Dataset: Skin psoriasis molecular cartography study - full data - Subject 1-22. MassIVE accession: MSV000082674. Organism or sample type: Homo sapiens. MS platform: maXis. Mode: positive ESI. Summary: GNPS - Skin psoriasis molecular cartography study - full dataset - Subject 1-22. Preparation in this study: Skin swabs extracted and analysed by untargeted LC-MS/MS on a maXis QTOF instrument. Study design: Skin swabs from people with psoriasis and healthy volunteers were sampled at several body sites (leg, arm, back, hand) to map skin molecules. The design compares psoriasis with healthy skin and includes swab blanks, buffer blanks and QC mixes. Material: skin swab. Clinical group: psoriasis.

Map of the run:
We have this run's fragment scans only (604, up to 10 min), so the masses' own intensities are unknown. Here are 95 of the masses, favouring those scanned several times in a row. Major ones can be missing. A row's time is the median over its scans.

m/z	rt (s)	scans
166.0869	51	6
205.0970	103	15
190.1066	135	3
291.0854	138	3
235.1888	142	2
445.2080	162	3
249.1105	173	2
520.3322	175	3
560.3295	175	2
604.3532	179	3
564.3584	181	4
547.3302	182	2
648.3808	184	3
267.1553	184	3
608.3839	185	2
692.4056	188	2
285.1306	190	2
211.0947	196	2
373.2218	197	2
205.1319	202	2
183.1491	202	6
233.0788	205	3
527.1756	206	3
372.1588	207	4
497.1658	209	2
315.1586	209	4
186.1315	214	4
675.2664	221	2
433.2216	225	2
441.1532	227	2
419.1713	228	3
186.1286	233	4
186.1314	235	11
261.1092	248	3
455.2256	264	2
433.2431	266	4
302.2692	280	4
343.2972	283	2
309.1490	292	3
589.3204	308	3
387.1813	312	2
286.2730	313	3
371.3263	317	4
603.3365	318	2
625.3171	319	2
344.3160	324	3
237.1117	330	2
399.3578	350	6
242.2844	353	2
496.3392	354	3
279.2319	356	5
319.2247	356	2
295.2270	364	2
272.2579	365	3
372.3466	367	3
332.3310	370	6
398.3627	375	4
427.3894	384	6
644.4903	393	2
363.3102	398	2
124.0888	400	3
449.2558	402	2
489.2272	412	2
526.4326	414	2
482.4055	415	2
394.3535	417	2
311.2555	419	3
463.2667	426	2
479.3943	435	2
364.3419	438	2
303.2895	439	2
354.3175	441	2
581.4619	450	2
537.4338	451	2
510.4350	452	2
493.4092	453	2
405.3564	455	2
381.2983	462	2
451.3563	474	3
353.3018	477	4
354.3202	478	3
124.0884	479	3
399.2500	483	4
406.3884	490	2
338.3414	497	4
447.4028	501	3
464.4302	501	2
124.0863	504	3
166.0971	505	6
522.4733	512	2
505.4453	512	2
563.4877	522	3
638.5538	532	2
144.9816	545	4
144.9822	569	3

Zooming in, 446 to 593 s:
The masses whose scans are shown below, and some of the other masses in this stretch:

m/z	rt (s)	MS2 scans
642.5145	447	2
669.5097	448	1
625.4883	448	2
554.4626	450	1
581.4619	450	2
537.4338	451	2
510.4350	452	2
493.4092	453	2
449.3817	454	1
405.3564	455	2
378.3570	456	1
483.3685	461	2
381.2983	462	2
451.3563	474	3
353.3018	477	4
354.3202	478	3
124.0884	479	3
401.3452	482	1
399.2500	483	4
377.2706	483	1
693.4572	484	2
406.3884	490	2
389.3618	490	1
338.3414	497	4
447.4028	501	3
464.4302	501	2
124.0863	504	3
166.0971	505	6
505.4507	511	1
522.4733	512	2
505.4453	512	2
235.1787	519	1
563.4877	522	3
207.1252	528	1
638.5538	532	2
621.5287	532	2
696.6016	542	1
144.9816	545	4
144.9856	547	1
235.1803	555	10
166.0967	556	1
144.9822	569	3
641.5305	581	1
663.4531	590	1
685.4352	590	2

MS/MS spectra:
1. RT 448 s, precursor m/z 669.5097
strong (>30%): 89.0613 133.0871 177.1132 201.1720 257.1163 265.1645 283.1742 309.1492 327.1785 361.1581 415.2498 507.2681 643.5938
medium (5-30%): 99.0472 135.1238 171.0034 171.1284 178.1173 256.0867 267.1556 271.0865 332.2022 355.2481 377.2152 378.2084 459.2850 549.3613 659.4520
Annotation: Best ion formula, uncertain: C35H73O11+. A better scan would help confirm this.

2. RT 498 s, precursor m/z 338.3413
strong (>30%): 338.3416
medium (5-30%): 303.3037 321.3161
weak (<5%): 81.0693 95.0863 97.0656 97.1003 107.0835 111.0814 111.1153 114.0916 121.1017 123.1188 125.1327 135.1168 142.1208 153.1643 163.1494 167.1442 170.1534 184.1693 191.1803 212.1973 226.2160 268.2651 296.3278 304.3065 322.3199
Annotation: Tentatively the lipid FA 22:1 amide (C22H43NO, [M+H]+). Confidence 0.61.
Assigned peaks:
  81.0693 C6H9+
  95.0863 C7H11+
  97.0656 C6H9O+
  97.1003 C7H13+
  111.0814 C7H11O+
  114.0916 C6H12NO+
  121.1017 C9H13+
  125.1327 C9H17+
  135.1168 C10H15+
  153.1643 C11H21+
  167.1442 C11H19O+
  170.1534 C10H20NO+
  184.1693 C11H22NO+
  226.2160 C14H28NO+
  268.2651 C17H34NO+ (C5H10 lost)
  303.3037 C22H39+ (H2O + NH3 lost)
  321.3161 C22H41O+ (NH3 lost)
  338.3416 precursor

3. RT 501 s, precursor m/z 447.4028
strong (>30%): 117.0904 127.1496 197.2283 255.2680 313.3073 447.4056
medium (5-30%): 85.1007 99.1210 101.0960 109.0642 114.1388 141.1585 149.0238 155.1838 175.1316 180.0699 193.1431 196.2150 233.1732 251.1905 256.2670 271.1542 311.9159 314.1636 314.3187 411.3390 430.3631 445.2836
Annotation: Best ion formula, uncertain: C26H55O5+. A better scan would help confirm this.

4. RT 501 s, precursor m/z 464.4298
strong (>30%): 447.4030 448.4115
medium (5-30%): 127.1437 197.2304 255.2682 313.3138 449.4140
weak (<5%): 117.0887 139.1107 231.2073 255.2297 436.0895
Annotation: C26H58NO5+; most likely C26H54O5 as [M+NH4]+. No structure assigned. A better scan would help confirm this. Confidence 0.71.
Possible structures for C26H54O5 [M+NH4]+ (probability):
  2-[2-[2-(2-octadecoxyethoxy)ethoxy]ethoxy]ethanol, CCCCCCCCCCCCCCCCCCOCCOCCOCCOCCO (0.31)
  not listed (0.69)
Assigned peaks:
  139.1107 C9H15O+
  255.2297 C16H31O2+
  255.2682 C17H35O+
  447.4030 C26H55O5+ (NH3 lost)

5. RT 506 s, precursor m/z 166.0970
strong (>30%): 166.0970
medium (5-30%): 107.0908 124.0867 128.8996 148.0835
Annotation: C8H12N3O+; most likely C8H11N3O as [M+H]+. No structure assigned. Confidence 0.85.
Possible structures for C8H11N3O [M+H]+ (probability):
  CC(=O)Nc1ccc(C)c(N)n1 (in silico) (0.07)
  CC(=O)Nc1nc(N)ccc1C (in silico) (0.03)
  CC(=O)Nc1cc(C)cc(N)n1 (in silico) (0.03)
  not listed (0.87)
Assigned peaks:
  124.0867 C6H10N3+ (C2H2O lost)
  166.0970 precursor

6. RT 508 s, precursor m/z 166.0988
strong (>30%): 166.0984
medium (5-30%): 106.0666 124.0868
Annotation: C8H12N3O+; most likely C8H11N3O as [M+H]+. No structure assigned. A better scan would help confirm this. Confidence 0.81.
Assigned peaks:
  124.0868 C6H10N3+ (C2H2O lost)
  166.0984 precursor

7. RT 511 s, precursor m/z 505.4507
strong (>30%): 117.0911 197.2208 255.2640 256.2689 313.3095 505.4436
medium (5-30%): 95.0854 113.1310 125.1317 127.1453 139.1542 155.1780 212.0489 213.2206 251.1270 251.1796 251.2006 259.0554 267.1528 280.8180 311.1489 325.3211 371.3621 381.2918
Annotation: Fragments with one fitting formula: 125.1317 C9H17+, 95.0854 C7H11+. No confident formula. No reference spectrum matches.

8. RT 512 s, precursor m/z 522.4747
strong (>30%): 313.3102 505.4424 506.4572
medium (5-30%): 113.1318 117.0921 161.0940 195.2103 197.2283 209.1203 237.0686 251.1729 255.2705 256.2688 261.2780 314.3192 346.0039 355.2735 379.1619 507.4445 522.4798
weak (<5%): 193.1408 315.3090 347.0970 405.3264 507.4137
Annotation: Fragments with one fitting formula: 117.0921 C6H13O2+, 113.1318 C8H17+. No confident formula. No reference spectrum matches.

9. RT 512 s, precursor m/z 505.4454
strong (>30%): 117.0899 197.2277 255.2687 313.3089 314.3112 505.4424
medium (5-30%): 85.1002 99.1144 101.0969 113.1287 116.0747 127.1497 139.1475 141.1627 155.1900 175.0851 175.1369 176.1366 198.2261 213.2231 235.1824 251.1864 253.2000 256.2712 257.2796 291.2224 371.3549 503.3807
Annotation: Best ion formula, uncertain: C29H61O6+. Confidence 0.55.
Possible structures for C29H60O6 [M+H]+ (probability):
  CCCCCCCCCCCCCCOCC(C)OCC(C)OCC(C)OCC(C)OCC(C)O (in silico) (0.14)
  not listed (0.86)
Assigned peaks:
  85.1002 C6H13+
  101.0969 C6H13O+
  117.0899 C6H13O2+
  139.1475 C10H19+
  141.1627 C10H21+
  197.2277 C14H29+
  251.1864 C12H27O5+
  255.2687 C17H35O+
  313.3089 C20H41O2+
  505.4424 precursor

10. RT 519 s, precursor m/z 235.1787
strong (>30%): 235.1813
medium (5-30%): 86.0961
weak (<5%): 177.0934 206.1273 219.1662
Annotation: C14H23N2O+; most likely C14H22N2O as [M+H]+. No structure assigned. Confidence 0.80.
Assigned peaks:
  86.0961 C5H12N+
  235.1813 precursor

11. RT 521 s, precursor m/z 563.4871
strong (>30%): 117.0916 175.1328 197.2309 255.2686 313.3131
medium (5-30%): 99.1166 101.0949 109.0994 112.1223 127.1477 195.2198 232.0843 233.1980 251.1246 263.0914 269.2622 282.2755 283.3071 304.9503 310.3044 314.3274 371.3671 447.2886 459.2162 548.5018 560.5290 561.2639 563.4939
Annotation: Ion formula C32H67O7+; adduct and structure open. A better scan would help confirm this.

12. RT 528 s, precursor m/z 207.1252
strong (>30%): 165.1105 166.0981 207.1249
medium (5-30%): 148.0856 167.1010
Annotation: Best ion formula, uncertain: C10H15N4O+. Confidence 0.90.
Assigned peaks:
  148.0856 C8H10N3+ (C2H5NO lost)
  166.0981 C8H12N3O+ (C2H3N lost)
  207.1249 precursor

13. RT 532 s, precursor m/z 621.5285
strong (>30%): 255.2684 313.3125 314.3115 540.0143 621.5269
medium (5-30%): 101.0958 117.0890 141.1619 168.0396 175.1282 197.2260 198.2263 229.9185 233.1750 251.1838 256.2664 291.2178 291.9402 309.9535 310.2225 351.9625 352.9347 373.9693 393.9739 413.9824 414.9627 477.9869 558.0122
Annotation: Best ion formula, uncertain: C35H73O8+. A better scan would help confirm this. Much of the strong signal is not assigned to this ion.

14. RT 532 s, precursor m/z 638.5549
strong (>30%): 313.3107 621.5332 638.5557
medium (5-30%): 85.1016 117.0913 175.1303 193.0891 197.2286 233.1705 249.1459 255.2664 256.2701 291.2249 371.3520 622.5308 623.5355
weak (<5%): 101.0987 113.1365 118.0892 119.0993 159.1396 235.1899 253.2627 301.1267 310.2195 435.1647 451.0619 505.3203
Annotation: Best ion formula, uncertain: C35H76NO8+. This ion alone may not settle the call. Confidence 0.71.
Assigned peaks:
  85.1016 C6H13+
  117.0913 C6H13O2+
  235.1899 C12H27O4+
  255.2664 C17H35O+
  313.3107 C20H41O2+
  621.5332 C35H73O8+ (NH3 lost)
  638.5557 precursor

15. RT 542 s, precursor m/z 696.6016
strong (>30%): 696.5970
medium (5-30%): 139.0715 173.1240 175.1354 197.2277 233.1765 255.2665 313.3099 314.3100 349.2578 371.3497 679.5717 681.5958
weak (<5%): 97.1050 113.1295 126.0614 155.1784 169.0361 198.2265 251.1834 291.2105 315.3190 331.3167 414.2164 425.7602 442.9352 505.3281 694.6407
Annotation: Precursor loses NH3 to 679.5717. Fragments with one fitting formula: 155.1784 C11H23+. No confident formula. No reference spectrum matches.

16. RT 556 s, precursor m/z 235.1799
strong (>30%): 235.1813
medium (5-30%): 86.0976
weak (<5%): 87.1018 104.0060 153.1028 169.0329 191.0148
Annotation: C14H23N2O+; most likely C14H22N2O as [M+H]+. No structure assigned. A better scan would help confirm this. Confidence 0.92.
Assigned peaks:
  86.0976 C5H12N+
  153.1028 C8H13N2O+ (C6H10 lost)
  235.1813 precursor

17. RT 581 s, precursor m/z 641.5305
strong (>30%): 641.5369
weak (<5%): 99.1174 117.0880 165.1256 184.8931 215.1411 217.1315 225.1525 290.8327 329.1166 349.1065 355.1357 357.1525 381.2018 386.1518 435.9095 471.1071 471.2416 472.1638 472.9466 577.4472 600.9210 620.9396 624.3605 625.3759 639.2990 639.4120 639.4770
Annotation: Best ion formula, uncertain: C38H73O7+. A better scan would help confirm this.

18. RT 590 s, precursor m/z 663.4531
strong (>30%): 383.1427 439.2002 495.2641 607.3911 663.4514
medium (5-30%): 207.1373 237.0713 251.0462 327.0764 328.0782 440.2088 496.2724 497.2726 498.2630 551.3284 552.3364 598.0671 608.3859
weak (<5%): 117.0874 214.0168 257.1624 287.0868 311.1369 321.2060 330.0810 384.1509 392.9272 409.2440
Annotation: Level 3: C42H63O4P | [M+H]+ | Tris(2,4-di-tert-butylphenyl)phosphate or isomer | CC(C)(C)c1ccc(OP(=O)(Oc2ccc(C(C)(C)C)cc2C(C)(C)C)Oc2ccc(C(C)(C)C)cc2C(C)(C)C)c(C(C)(C)C)c1.
Assigned peaks:
  327.0764 C18H16O4P+
  383.1427 C22H24O4P+
  439.2002 C26H32O4P+
  440.2088 C26H33O4P+•
  495.2641 C30H40O4P+
  496.2724 C30H41O4P+•
  551.3284 C34H48O4P+
  552.3364 C34H49O4P+•
  607.3911 C38H56O4P+ (C4H8 lost)
  663.4514 precursor

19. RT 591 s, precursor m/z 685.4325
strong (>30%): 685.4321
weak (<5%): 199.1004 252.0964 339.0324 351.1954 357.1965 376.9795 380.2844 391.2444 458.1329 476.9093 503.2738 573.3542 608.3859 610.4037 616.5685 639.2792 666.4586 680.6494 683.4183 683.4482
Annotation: Appears at about the same time as scan 18, and the two masses fit one molecule, C42H63O4P, as [M+H]+ there and [M+Na]+ here. So this ion is probably C42H63NaO4P+.

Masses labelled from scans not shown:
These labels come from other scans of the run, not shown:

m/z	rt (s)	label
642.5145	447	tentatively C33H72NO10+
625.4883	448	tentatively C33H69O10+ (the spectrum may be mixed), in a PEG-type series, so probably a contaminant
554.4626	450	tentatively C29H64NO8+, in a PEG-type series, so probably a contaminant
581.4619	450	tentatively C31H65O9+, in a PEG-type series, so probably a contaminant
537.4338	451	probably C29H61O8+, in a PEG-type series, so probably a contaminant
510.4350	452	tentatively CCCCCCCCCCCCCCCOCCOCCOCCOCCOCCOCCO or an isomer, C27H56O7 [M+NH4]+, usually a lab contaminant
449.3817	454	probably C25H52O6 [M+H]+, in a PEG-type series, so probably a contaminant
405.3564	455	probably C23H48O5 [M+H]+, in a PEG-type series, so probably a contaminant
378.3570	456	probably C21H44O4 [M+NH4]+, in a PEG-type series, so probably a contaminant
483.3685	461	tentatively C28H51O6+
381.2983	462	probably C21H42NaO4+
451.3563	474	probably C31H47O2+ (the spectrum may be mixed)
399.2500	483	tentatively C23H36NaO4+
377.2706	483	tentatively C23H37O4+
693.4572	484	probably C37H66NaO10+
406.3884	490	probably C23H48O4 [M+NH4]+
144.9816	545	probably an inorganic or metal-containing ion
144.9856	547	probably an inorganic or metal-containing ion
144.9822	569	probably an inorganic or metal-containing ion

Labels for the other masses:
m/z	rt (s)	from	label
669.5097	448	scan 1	tentatively C35H73O11+, in a PEG-type series, so probably a contaminant
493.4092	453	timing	probably [M+H]+ of the molecule that gives 510.4350 (tentatively CCCCCCCCCCCCCCCOCCOCCOCCOCCOCCOCCO or an isomer), usually a lab contaminant
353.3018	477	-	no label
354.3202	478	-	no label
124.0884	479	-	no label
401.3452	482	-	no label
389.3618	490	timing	probably [M+H]+ of the molecule that gives 406.3884 (C23H48O4)
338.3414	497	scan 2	tentatively FA 22:1 amide, C22H43NO [M+H]+, usually a lab contaminant
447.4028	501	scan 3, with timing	probably [M+H]+ of the molecule that gives 464.4302 (C26H54O5)
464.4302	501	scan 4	probably C26H54O5 [M+NH4]+
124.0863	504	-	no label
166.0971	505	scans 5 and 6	probably C8H11N3O [M+H]+
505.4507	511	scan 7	no label
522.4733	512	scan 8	no label
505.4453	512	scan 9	tentatively C29H61O6+
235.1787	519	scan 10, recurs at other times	probably C14H22N2O [M+H]+ (perhaps background, or a peak's tail)
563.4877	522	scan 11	probably C32H67O7+
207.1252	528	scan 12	tentatively C10H15N4O+
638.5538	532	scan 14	tentatively C35H76NO8+
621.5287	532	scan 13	tentatively C35H73O8+ (the spectrum may be mixed)
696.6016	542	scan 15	no label
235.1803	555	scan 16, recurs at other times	probably C14H22N2O [M+H]+ (perhaps background, or a peak's tail)
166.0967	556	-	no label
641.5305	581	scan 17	tentatively C38H73O7+
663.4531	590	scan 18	tentatively Tris(2,4-di-tert-butylphenyl)phosphate or an isomer, C42H63O4P [M+H]+, usually a lab contaminant
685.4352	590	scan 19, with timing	probably [M+Na]+ of the molecule that gives 663.4531 (tentatively Tris(2,4-di-tert-butylphenyl)phosphate or an isomer), usually a lab contaminant

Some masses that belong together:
- At 452 s, 2 masses probably come from one molecule, tentatively CCCCCCCCCCCCCCCOCCOCCOCCOCCOCCOCCO or an isomer (C27H56O7), usually a lab contaminant: 510.4350 [M+NH4]+ and 493.4092 [M+H]+.
- At 490 s, 2 masses probably come from one molecule, C23H48O4: 406.3884 [M+NH4]+ and 389.3618 [M+H]+.
- At 501 s, 2 masses probably come from one molecule, C26H54O5: 464.4302 [M+NH4]+ and 447.4028 [M+H]+.
- At 590 s, 2 masses probably come from one molecule, tentatively Tris(2,4-di-tert-butylphenyl)phosphate or an isomer (C42H63O4P), usually a lab contaminant: 663.4531 [M+H]+ and 685.4352 [M+Na]+.